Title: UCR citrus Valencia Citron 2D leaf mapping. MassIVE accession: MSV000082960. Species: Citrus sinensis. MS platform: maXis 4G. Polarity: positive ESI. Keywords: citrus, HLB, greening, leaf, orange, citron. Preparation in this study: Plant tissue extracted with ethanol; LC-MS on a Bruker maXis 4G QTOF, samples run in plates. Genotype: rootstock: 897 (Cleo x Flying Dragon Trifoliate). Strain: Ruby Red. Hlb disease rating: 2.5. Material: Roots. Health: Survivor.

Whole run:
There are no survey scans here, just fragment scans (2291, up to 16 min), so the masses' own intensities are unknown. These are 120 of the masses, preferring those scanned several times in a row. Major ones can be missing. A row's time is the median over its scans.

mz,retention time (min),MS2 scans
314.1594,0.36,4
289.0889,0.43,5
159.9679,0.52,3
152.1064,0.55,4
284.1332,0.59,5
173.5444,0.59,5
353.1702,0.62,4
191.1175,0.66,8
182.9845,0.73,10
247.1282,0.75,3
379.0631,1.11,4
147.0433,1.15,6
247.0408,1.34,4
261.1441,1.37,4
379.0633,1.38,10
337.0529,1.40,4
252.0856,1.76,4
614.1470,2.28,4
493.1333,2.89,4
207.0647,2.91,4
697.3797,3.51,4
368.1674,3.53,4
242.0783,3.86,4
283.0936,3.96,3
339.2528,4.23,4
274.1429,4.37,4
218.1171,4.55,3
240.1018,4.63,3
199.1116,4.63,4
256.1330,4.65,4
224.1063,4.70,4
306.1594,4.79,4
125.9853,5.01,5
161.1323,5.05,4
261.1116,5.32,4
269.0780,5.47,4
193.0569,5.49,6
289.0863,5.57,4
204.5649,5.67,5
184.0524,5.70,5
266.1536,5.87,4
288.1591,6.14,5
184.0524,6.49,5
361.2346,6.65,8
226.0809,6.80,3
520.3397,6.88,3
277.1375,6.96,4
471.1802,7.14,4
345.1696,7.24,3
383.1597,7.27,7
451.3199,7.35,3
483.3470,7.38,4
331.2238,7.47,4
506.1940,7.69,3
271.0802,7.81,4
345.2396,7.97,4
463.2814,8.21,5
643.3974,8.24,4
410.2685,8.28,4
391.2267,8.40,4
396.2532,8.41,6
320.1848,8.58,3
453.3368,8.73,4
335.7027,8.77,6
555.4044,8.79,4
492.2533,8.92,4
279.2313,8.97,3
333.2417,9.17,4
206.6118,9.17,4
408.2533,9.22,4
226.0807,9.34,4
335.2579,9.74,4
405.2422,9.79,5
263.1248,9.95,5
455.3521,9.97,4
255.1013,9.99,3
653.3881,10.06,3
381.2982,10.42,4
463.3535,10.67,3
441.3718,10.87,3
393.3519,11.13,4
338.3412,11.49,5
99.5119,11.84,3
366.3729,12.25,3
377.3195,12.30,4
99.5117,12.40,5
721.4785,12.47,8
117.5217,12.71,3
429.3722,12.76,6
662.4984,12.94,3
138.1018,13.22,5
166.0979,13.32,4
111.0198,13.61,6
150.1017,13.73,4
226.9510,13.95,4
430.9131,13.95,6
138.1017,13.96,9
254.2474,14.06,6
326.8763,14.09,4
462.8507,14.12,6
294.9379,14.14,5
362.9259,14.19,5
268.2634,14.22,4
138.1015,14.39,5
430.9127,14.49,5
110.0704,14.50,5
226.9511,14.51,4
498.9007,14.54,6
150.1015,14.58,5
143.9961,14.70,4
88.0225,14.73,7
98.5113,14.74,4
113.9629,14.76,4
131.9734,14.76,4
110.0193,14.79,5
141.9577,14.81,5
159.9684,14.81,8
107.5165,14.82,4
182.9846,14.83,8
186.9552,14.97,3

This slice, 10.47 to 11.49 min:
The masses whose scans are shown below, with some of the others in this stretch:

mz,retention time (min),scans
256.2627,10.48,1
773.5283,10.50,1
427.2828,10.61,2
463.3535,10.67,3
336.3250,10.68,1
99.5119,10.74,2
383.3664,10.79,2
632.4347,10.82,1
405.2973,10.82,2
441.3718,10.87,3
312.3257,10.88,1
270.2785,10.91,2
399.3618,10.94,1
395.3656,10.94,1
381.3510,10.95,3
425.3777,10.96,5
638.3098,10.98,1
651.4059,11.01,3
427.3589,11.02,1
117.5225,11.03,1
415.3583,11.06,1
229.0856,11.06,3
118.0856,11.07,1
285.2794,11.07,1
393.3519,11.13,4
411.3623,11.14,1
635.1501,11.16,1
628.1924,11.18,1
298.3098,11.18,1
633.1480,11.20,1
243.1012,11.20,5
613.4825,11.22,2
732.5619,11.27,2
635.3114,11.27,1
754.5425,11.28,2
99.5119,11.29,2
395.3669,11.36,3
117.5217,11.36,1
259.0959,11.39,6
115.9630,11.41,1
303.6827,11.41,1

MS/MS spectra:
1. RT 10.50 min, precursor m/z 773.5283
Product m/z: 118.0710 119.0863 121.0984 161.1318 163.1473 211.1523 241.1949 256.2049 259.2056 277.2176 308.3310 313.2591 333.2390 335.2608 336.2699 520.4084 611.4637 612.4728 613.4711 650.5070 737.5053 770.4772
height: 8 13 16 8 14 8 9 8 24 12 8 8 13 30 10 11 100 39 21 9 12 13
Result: Mass differences fit 2 H2O to 737.5053. Small ions: 163.1473 C12H19+, 161.1318 C12H17+.

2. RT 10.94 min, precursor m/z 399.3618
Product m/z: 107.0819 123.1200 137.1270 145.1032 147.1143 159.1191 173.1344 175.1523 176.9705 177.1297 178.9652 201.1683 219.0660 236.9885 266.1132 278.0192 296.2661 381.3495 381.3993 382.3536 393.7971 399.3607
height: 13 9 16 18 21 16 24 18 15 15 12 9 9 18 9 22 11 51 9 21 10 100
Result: Ion formula probably C28H47O+. Much of the strong signal is not assigned to this ion.

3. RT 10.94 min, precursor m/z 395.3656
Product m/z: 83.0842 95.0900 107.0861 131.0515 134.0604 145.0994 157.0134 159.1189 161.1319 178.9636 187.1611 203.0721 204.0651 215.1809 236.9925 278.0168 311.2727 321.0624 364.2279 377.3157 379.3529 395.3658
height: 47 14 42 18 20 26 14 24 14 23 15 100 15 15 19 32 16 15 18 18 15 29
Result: Small ions: 161.1319 C12H17+.

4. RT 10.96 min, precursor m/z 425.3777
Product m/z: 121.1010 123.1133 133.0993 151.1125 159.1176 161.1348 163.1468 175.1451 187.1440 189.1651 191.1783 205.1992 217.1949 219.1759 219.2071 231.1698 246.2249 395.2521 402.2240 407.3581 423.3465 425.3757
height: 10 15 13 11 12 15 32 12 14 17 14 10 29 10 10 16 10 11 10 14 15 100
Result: Ion formula probably C30H49O+.

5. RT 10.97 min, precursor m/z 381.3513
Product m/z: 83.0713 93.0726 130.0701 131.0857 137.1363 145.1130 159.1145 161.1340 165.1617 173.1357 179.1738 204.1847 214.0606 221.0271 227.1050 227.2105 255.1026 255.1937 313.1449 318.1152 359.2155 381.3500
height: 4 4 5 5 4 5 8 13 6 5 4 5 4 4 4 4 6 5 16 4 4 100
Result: Ion formula probably C28H45+. This scan alone may not settle the call.

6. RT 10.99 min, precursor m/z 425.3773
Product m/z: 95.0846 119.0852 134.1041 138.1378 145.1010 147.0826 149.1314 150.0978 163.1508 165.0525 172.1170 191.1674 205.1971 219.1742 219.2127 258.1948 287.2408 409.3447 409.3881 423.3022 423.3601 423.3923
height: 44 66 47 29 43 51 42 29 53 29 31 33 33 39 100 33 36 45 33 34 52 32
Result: Small ions: 149.1314 C11H17+, 145.1010 C11H13+, 119.0852 C9H11+, 95.0846 C7H11+.

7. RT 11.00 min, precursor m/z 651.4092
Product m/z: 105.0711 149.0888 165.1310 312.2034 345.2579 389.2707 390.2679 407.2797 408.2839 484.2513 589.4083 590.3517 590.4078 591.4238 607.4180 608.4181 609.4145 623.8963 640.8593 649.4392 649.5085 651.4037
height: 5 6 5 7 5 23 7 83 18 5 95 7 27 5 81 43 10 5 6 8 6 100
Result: C34H60NaO10+; most likely C34H60O10 as [M+Na]+. No structure assigned.

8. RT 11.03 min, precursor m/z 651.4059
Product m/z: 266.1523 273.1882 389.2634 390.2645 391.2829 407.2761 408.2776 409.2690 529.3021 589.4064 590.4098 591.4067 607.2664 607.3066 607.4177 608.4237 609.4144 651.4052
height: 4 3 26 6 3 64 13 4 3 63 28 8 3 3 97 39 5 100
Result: C34H60NaO10+; most likely C34H60O10 as [M+Na]+. No structure assigned.

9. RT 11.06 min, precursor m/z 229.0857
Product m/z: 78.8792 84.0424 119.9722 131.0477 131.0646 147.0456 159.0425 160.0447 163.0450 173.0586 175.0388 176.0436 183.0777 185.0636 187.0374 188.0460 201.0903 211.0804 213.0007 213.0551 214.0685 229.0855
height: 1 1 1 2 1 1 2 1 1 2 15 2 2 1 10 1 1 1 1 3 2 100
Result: C14H13O3+; most likely C14H12O3 as [M+H]+. No structure assigned. This scan alone may not settle the call. (p = 0.91).
Peaks: m/z 131.0477 C9H7O+; m/z 159.0425 C10H7O2+; m/z 173.0586 C11H9O2+; m/z 175.0388 C10H7O3+; m/z 187.0374 C11H7O3+; m/z 201.0903 C13H13O2+; m/z 229.0855 precursor
Candidates for C14H12O3 [M+H]+, with the chance of each: Seselin, CC1(C)C=Cc2c(ccc3ccc(=O)oc23)O1 17%; Xanthyletin, CC1(C)C=Cc2cc3ccc(=O)oc3cc2O1 10%; none of these 73%

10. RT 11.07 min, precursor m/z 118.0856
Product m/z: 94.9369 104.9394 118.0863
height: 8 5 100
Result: Ion formula probably C5H12NO2+.

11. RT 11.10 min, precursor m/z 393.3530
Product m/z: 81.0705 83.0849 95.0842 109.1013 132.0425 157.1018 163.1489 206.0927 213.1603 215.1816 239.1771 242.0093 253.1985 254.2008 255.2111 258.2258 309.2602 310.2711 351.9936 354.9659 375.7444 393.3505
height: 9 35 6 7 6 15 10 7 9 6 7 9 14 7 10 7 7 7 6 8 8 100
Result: Small ions: 83.0849 C6H11+.

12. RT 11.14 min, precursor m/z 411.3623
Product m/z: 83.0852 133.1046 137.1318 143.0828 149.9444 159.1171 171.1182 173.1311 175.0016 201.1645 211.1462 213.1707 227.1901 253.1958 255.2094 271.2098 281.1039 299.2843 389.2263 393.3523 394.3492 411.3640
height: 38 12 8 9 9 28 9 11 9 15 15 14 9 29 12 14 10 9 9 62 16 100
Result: Mass differences fit H2O to 393.3523. Small ions: 137.1318 C10H17+, 83.0852 C6H11+.

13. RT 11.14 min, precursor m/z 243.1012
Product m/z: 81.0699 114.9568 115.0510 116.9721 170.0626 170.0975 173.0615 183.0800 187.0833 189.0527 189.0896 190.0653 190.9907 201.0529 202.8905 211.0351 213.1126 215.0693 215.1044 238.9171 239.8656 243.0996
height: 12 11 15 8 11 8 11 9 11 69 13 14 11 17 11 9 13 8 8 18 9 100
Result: Ion formula C15H15O3+; adduct and structure open.

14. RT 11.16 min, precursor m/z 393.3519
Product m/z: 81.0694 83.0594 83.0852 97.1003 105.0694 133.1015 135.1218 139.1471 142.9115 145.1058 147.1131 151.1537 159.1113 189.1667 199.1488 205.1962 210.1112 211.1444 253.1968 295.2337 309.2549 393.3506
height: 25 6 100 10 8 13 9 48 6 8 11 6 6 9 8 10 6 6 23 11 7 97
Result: Small ions: 139.1471 C10H19+, 105.0694 C8H9+, 97.1003 C7H13+, 83.0852 C6H11+, 81.0694 C6H9+. Tentative formulas, best first: C29H45+, score 0.27.

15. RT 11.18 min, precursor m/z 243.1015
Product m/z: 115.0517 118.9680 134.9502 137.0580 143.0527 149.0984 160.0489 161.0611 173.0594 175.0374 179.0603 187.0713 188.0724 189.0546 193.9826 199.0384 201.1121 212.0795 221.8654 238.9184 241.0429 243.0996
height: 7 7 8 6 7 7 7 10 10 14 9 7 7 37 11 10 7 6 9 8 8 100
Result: Ion formula probably C15H15O3+. This scan alone may not settle the call.

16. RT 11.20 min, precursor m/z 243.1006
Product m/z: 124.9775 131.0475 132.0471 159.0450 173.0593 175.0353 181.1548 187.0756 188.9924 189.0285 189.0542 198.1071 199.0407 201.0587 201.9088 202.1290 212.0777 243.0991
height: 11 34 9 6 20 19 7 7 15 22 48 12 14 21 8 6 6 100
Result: Ion formula probably C15H15O3+.

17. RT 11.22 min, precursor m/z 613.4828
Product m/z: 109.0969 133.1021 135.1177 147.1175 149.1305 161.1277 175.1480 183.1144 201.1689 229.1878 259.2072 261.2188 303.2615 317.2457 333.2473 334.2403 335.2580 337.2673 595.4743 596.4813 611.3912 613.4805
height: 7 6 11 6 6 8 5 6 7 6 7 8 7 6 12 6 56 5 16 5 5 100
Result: Ion formula probably C39H65O5+.

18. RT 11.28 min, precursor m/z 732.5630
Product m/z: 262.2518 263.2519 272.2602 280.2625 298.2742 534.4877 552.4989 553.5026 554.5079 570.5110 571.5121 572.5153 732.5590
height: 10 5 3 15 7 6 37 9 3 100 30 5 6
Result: Ion formula C40H78NO10+; adduct and structure open.

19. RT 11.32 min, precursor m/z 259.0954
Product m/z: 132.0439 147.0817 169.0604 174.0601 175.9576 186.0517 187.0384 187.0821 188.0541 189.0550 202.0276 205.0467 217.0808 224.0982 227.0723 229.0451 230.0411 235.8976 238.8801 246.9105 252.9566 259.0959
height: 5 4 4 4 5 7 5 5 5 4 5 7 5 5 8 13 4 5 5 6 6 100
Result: Ion formula C15H15O4+; adduct and structure open. This scan alone may not settle the call.

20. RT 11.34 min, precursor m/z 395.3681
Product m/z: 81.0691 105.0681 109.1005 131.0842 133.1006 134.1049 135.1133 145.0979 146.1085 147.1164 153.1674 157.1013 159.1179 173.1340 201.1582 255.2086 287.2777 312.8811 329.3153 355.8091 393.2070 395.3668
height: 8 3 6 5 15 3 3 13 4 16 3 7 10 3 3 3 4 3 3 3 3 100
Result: Small ions: 147.1164 C11H15+, 133.1006 C10H13+, 109.1005 C8H13+, 81.0691 C6H9+.

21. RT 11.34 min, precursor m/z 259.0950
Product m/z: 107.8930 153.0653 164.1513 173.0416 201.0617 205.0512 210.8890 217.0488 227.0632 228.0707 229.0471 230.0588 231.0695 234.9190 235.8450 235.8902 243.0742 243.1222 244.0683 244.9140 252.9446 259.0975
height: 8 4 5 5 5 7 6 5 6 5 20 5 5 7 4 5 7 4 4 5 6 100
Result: Mass differences fit C3H6 to 217.0488. Small ions: 153.0653 C7H9N2O2+.

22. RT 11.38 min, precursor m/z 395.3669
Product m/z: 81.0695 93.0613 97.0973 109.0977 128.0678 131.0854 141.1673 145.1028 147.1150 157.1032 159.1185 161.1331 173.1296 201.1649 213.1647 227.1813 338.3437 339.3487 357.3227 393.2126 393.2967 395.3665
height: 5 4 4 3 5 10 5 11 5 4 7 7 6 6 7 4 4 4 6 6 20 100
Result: Ion formula probably C29H47+. This scan alone may not settle the call.

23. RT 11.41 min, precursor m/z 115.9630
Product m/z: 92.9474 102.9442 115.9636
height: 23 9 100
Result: Reads as inorganic or metal-containing ion. This scan alone may not settle the call. (p = 0.78)

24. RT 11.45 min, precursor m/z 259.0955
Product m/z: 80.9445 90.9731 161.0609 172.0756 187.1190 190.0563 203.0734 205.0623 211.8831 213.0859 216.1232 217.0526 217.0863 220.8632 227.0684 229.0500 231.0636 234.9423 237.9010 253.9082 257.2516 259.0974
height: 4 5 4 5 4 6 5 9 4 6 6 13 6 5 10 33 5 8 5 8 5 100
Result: Mass differences fit C2H4 to 231.0636, CH4O to 227.0684.

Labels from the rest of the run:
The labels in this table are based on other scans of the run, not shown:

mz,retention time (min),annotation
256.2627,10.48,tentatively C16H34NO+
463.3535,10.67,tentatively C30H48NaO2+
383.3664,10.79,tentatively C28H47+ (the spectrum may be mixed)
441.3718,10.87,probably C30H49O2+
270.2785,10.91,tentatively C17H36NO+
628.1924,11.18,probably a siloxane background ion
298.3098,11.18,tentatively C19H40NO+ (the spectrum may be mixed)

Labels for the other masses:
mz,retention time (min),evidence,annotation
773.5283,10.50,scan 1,unassigned
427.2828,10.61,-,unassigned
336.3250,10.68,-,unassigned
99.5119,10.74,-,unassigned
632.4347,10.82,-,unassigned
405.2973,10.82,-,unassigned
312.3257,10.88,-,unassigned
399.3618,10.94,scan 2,tentatively C28H47O+ (the spectrum may be mixed)
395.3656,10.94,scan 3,unassigned
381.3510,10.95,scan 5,tentatively C28H45+
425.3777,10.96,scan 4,tentatively C30H49O+
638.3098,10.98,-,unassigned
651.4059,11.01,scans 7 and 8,probably C34H60O10 [M+Na]+
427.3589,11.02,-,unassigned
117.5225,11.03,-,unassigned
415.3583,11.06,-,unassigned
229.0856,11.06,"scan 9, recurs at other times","probably C14H12O3 [M+H]+ (perhaps background, or a peak's tail)"
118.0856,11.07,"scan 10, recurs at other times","tentatively C5H12NO2+ (perhaps background, or a peak's tail)"
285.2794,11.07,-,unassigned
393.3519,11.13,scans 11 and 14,unassigned
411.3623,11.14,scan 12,unassigned
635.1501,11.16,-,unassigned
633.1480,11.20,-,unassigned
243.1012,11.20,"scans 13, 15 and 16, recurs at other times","probably C15H15O3+ (perhaps background, or a peak's tail)"
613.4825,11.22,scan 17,tentatively C39H65O5+
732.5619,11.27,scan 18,probably C40H78NO10+
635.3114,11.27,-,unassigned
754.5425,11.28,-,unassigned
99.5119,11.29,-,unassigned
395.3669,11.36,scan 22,tentatively C29H47+
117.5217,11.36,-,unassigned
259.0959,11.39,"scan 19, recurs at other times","probably C15H15O4+ (perhaps background, or a peak's tail)"
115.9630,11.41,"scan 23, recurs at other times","probably an inorganic or metal-containing ion (perhaps background, or a peak's tail)"
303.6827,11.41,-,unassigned